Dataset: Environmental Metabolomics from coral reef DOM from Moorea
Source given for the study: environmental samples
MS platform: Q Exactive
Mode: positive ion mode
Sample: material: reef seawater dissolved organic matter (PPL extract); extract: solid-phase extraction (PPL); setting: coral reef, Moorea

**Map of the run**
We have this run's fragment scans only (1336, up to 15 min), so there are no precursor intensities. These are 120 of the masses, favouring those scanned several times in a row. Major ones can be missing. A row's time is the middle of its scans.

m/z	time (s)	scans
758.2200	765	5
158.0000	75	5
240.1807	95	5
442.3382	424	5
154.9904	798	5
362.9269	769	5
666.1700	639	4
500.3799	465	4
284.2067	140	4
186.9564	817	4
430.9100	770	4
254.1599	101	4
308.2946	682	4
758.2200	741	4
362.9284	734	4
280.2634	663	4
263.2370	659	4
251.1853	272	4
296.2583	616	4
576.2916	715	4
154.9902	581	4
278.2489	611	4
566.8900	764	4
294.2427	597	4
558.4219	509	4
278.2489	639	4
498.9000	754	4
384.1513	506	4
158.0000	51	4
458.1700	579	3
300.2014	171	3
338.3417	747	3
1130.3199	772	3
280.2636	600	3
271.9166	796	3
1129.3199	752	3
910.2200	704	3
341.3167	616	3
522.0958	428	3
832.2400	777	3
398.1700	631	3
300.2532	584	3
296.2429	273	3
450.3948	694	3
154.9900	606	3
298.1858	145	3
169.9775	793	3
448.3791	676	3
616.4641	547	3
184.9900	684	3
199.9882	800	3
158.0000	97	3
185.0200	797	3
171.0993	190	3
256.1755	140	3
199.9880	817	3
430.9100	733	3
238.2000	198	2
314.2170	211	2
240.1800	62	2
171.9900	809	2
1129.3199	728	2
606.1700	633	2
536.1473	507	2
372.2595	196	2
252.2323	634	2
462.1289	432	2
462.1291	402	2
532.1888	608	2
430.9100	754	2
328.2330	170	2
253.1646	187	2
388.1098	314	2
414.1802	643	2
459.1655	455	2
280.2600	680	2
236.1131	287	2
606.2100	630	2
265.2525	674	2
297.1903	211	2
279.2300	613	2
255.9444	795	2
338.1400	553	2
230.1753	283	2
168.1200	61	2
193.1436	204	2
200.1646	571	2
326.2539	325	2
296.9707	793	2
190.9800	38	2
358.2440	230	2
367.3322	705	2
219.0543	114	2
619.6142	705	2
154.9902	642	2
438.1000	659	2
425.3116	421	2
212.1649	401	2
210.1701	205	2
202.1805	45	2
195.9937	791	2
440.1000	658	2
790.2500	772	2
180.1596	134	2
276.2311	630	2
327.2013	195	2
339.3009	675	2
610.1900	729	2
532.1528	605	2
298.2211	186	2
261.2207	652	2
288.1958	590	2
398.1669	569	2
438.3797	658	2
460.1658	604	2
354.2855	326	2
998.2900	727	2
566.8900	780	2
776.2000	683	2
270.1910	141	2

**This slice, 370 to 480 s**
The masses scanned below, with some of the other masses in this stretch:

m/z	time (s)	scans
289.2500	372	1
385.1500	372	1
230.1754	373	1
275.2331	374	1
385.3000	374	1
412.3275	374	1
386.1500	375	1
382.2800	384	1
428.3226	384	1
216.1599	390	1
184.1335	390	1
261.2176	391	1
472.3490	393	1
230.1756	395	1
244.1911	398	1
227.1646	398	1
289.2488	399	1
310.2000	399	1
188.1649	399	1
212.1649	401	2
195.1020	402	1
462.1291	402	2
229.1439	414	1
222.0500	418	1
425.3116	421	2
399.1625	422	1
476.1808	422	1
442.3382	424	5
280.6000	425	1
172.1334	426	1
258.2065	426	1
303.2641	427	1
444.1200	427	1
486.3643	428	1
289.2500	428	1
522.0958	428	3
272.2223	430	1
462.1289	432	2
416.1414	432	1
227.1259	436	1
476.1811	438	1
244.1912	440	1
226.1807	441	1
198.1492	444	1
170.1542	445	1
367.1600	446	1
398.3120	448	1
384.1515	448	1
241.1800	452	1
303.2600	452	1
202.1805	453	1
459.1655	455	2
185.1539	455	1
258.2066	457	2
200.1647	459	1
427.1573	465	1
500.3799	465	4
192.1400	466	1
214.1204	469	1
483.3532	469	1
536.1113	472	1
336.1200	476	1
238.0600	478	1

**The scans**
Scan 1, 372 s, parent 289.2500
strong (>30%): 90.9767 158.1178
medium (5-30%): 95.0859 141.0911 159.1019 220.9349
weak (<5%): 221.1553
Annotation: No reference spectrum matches. No formula scored well. Small ions: 159.1019 C8H15O3+, 158.1178 C8H16NO2+, 95.0859 C7H11+.

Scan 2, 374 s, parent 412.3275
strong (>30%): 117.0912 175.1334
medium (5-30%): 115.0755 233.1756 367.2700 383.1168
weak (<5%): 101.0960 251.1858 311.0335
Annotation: Peaks explained: 367.2700 C18H39O7+, 175.1334 C9H19O3+, 117.0912 C6H13O2+, 115.0755 C6H11O2+. Tentative composition C20H46NO7+. Estimated probability 0.59.
Ranked candidates for C20H42O7 [M+NH4]+:
- 32% CCOCC(C)OCC(C)OCC(C)OCC(C)OCC(C)OCC(C)O
- 15% CCOC(C)COC(C)COC(C)COC(C)COC(C)COC(C)CO
- 53% not listed

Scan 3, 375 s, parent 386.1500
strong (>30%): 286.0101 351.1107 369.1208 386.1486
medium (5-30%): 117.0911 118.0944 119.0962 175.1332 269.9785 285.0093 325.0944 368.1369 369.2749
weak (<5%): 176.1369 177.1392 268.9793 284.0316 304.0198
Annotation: Tentative composition C16H26NaO9+. The selected precursor is its M+1 isotope peak.

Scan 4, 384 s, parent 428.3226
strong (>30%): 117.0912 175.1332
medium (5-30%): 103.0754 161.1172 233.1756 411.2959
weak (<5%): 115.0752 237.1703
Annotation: Fragments: 411.2959 C20H43O8+, 233.1756 C12H25O4+, 175.1332 C9H19O3+, 161.1172 C8H17O3+, 117.0912 C6H13O2+, 103.0754 C5H11O2+. C20H46NO8+; most likely C20H42O8 as [M+NH4]+. No structure assigned. Estimated probability 0.92. Likely class: Glycerolipids.

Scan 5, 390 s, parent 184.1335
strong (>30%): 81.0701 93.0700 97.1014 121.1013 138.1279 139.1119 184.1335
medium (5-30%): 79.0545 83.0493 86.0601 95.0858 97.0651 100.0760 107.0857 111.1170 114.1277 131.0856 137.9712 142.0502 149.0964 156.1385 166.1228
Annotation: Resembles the [M+H-H2O]+ spectrum of Sebacic acid (O=C(O)CCCCCCCCC(=O)O, m/z 185.1172); the precursor differs by +HN -O. 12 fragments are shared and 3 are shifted. Ion formula C10H18NO2+. The scaffold is a hypothesis.

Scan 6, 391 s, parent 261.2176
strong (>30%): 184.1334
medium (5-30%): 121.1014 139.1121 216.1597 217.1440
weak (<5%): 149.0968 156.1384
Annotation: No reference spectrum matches. Ranked ion formulas (unconfirmed): C13H29N2O3+, score 0.80. The first would be C13H28N2O3 as [M+H]+. Mass differences fit C2H7N to 216.1597. Small ions: 139.1121 C9H15O+.

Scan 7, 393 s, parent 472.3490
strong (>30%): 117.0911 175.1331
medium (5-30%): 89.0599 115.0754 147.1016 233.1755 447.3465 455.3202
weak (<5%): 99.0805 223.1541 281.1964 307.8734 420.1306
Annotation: Assigned product ions: 233.1755 C12H25O4+, 175.1331 C9H19O3+, 147.1016 C7H15O3+, 117.0911 C6H13O2+, 115.0754 C6H11O2+, 89.0599 C4H9O2+. C22H50NO9+; most likely C22H46O9 as [M+NH4]+. No structure assigned. Estimated probability 0.99.
Ranked candidates for C22H46O9 [M+NH4]+:
- 9% CC(CO)OCC(C)OCC(C)OCC(C)OCC(C)OCC(C)OCCOCCO (in silico)
- 4% COCC(O)COC(C)COC(C)COC(C)COC(C)COC(C)COC(C)CO
- 87% not listed

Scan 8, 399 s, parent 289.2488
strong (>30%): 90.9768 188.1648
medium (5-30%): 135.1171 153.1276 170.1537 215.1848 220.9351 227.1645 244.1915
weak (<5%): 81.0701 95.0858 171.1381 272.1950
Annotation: Assigned ions: 244.1915 C13H26NO3+, 188.1648 C10H22NO2+, 170.1537 C10H20NO+, 153.1276 C10H17O+, 135.1171 C10H15+. Tentative composition C15H33N2O3+. Estimated probability 0.58.

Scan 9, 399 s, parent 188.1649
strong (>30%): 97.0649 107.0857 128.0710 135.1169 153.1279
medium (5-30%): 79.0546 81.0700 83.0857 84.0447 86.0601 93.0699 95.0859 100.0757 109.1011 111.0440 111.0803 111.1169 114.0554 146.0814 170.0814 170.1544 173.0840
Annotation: C10H22NO2+; most likely C10H21NO2 as [M+H]+. No structure assigned. Estimated probability 0.77.

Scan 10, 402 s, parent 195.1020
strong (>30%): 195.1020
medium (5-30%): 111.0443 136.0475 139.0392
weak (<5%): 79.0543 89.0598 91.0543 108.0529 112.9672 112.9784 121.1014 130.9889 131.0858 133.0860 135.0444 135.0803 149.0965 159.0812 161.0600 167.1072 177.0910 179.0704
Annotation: Peaks explained: 139.0392 C7H7O3+, 135.0444 C8H7O2+, 111.0443 C6H7O2+. C11H15O3+; most likely C11H14O3 as [M+H]+. No structure assigned. Estimated probability 0.92.

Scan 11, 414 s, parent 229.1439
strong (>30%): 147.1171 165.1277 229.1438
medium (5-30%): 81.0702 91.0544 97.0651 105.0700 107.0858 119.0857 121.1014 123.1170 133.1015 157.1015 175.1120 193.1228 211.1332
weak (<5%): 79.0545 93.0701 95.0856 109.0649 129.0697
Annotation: Tentative: FA 12:2;O2 (C12H20O4, [M+H]+). Class: fatty acid.

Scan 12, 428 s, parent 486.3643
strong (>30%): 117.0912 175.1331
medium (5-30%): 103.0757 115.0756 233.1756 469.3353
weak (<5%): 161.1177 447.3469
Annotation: Assigned product ions: 233.1756 C12H25O4+, 175.1331 C9H19O3+, 161.1177 C8H17O3+, 117.0912 C6H13O2+, 115.0756 C6H11O2+, 103.0757 C5H11O2+. C23H52NO9+; most likely C23H48O9 as [M+NH4]+. No structure assigned. Estimated probability 0.98.
Ranked candidates for C23H48O9 [M+NH4]+:
- 9% CC(O)COC(C)COC(C)COC(C)COC(C)COC(C)COC(C)COCCO (in silico)
- 6% CC(CO)OCC(C)OCC(C)OCC(C)OCC(C)OCC(C)OCC(C)OCCO (in silico)
- 85% not listed

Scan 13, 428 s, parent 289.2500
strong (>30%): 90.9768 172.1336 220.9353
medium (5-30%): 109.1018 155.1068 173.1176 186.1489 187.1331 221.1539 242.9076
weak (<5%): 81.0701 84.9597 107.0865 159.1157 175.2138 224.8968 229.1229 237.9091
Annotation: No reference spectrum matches. No formula scored well. Small ions: 173.1176 C9H17O3+, 172.1336 C9H18NO2+, 109.1018 C8H13+.

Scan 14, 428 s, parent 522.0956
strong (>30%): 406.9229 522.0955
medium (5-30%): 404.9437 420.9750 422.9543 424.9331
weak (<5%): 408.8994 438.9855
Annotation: Likely inorganic or metal-containing ion. Estimated probability 0.80.

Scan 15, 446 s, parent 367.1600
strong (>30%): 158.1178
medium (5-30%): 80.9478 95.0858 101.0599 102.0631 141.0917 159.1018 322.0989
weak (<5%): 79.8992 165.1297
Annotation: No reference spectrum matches. No formula scored well. Small ions: 159.1018 C8H15O3+, 158.1178 C8H16NO2+, 141.0917 C8H13O2+, 101.0599 C5H9O2+, 95.0858 C7H11+.

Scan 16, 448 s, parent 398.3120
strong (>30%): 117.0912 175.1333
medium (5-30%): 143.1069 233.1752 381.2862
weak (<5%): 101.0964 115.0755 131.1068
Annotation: Peaks explained: 381.2862 C19H41O7+, 175.1333 C9H19O3+, 143.1069 C8H15O2+, 117.0912 C6H13O2+, 115.0755 C6H11O2+. C19H44NO7+; most likely C19H40O7 as [M+NH4]+. No structure assigned. Estimated probability 0.98.
Ranked candidates for C19H40O7 [M+NH4]+:
- 24% COCC(C)OCC(C)OCC(C)OCC(C)OCC(C)OCC(C)O
- 19% COC(C)COC(C)COC(C)COC(C)COC(C)COC(C)CO
- 3% COCCCOCCCOCCCOCCCOCCCOCCCO
- 54% not listed

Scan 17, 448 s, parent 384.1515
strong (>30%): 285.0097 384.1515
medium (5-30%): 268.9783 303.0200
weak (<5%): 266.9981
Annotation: Likely siloxane background ion. Estimated probability 0.95.

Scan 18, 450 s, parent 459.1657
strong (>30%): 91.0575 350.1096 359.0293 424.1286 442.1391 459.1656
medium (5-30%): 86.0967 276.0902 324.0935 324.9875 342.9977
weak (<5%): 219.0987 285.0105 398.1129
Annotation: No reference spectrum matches. No formula scored well. Mass differences fit NH3 to 442.1391, H2O + NH3 to 424.1286. Small ions: 86.0967 C5H12N+.

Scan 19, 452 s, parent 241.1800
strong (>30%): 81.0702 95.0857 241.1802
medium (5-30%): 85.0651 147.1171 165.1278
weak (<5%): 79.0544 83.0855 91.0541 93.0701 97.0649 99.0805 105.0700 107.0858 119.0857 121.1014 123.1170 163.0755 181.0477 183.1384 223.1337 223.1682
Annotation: The ion is C14H25O3+. Estimated probability 0.98.

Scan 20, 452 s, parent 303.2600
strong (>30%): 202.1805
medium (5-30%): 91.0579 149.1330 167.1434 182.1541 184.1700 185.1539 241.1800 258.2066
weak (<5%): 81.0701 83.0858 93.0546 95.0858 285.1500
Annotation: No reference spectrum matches. No formula scored well.

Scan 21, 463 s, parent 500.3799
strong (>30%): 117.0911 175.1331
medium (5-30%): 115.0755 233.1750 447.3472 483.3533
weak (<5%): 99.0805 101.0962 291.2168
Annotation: Peaks explained: 233.1750 C12H25O4+, 175.1331 C9H19O3+, 117.0911 C6H13O2+, 115.0755 C6H11O2+. Likely PPG (8), CC(O)COC(C)COC(C)COC(C)COC(C)COC(C)COC(C)COC(C)CO (C24H50O9, [M+NH4]+). Estimated probability 0.77. Likely class: Organooxygen compounds.
Ranked candidates for C24H50O9 [M+NH4]+:
- 77% PPG (8), CC(O)COC(C)COC(C)COC(C)COC(C)COC(C)COC(C)COC(C)CO
- 5% OCCCOCCCOCCCOCCCOCCCOCCCOCCCOCCCO
- 4% CC(O)COC(C)COC(C)COC(C)COCC(C)OCC(C)OCC(C)OCC(C)O
- 14% not listed

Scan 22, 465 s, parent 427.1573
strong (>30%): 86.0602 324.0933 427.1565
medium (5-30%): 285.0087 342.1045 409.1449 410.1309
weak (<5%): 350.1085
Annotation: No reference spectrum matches. Ranked ion formulas (unconfirmed): C16H31N2O7S2+, score 0.27. Mass differences fit NH3 to 410.1309. Small ions: 86.0602 C4H8NO+.

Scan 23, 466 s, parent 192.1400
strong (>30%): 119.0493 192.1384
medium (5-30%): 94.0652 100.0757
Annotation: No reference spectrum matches. No formula scored well. Small ions: 100.0757 C5H10NO+, 94.0652 C6H8N+.

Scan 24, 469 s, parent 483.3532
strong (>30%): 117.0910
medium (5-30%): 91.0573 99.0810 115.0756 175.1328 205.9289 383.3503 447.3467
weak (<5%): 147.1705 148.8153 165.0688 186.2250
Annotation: Appears at about the same time as scan 21, and the two masses fit one molecule, C24H50O9, as [M+NH4]+ there and [M+H]+ here. Tentatively PPG (8), CC(O)COC(C)COC(C)COC(C)COC(C)COC(C)COC(C)COC(C)CO (C24H50O9, [M+H]+). Estimated probability 0.60. Likely class: Organooxygen compounds.
Ranked candidates for C24H50O9 [M+H]+:
- 60% PPG (8), CC(O)COC(C)COC(C)COC(C)COC(C)COC(C)COC(C)COC(C)CO
- 6% CC(O)COC(C)COC(C)COC(C)COCC(C)OCC(C)OCC(C)OCC(C)O
- 6% OCCCOCCCOCCCOCCCOCCCOCCCOCCCOCCCO
- 28% not listed

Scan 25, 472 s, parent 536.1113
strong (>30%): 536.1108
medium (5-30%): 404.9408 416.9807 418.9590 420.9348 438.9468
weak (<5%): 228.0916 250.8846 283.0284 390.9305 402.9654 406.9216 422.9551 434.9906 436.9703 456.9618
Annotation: Likely inorganic or metal-containing ion. Estimated probability 0.80.

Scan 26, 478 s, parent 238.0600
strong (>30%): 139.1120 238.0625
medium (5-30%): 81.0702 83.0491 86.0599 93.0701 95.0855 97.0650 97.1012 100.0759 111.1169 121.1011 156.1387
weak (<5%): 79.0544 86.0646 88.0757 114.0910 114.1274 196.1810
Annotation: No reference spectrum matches. No formula scored well. Small ions: 100.0759 C5H10NO+, 88.0757 C4H10NO+, 86.0599 C4H8NO+, 83.0491 C5H7O+, 79.0544 C6H7+.

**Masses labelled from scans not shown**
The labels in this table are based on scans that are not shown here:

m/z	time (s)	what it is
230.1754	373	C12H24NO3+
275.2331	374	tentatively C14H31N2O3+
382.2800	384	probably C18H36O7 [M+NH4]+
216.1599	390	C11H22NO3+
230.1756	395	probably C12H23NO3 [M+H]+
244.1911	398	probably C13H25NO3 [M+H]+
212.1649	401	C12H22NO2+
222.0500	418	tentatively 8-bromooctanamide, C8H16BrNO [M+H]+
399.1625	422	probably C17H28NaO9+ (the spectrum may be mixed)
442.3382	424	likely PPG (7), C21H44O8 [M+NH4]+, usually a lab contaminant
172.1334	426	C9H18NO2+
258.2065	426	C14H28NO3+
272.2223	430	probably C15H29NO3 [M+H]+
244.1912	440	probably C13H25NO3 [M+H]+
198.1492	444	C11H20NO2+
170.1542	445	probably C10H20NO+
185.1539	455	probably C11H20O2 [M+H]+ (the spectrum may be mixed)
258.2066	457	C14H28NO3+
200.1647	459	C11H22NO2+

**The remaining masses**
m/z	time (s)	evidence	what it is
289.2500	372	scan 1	unknown
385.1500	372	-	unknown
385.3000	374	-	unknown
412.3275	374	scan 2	tentatively C20H46NO7+
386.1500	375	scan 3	perhaps an isotope peak of C16H26NaO9+
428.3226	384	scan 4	probably C20H42O8 [M+NH4]+
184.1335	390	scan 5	C10H18NO2+
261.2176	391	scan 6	unknown
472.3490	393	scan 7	probably C22H46O9 [M+NH4]+
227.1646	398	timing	probably [M+H-NH3]+ of the molecule that gives 244.1911 (C13H25NO3)
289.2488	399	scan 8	tentatively C15H33N2O3+
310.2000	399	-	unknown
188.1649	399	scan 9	probably C10H21NO2 [M+H]+
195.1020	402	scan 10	probably C11H14O3 [M+H]+
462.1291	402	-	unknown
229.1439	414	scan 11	tentatively FA 12:2;O2 or an isomer, C12H20O4 [M+H]+
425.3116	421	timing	probably [M+H]+ of the molecule that gives 442.3382 (likely PPG (7)), usually a lab contaminant
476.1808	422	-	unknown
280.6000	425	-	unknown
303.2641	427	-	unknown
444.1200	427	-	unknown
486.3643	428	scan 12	probably C23H48O9 [M+NH4]+
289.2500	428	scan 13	unknown
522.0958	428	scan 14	probably an inorganic or metal-containing ion
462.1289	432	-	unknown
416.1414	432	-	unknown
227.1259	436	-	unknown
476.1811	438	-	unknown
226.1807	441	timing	probably [M+H-H2O]+ of the molecule that gives 244.1912 (C13H25NO3)
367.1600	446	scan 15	unknown
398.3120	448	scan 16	probably C19H40O7 [M+NH4]+
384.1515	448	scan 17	probably a siloxane background ion
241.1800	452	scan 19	C14H25O3+
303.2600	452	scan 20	unknown
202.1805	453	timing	probably [M+NH4]+ of the molecule that gives 185.1539 (C11H20O2)
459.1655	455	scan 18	unknown
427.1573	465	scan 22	unknown
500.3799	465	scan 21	likely PPG (8), C24H50O9 [M+NH4]+, usually a lab contaminant
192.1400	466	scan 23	unknown
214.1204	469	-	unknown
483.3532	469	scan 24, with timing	probably [M+H]+ of the molecule that gives 500.3799 (likely PPG (8)), usually a lab contaminant
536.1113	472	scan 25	probably an inorganic or metal-containing ion
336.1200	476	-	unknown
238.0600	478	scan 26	unknown

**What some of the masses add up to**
- At 398 s, 2 masses probably come from one molecule, C13H25NO3: 244.1911 [M+H]+ and 227.1646 [M+H-NH3]+.
- At 424 s, 2 masses probably come from one molecule, likely PPG (7) (C21H44O8), usually a lab contaminant: 442.3382 [M+NH4]+ and 425.3116 [M+H]+.
- At 440 s, 2 masses probably come from one molecule, C13H25NO3: 244.1912 [M+H]+ and 226.1807 [M+H-H2O]+.
- At 455 s, 2 masses probably come from one molecule, C11H20O2: 185.1539 [M+H]+ and 202.1805 [M+NH4]+.
- At 465 s, 2 masses probably come from one molecule, likely PPG (8) (C24H50O9), usually a lab contaminant: 500.3799 [M+NH4]+ and 483.3532 [M+H]+.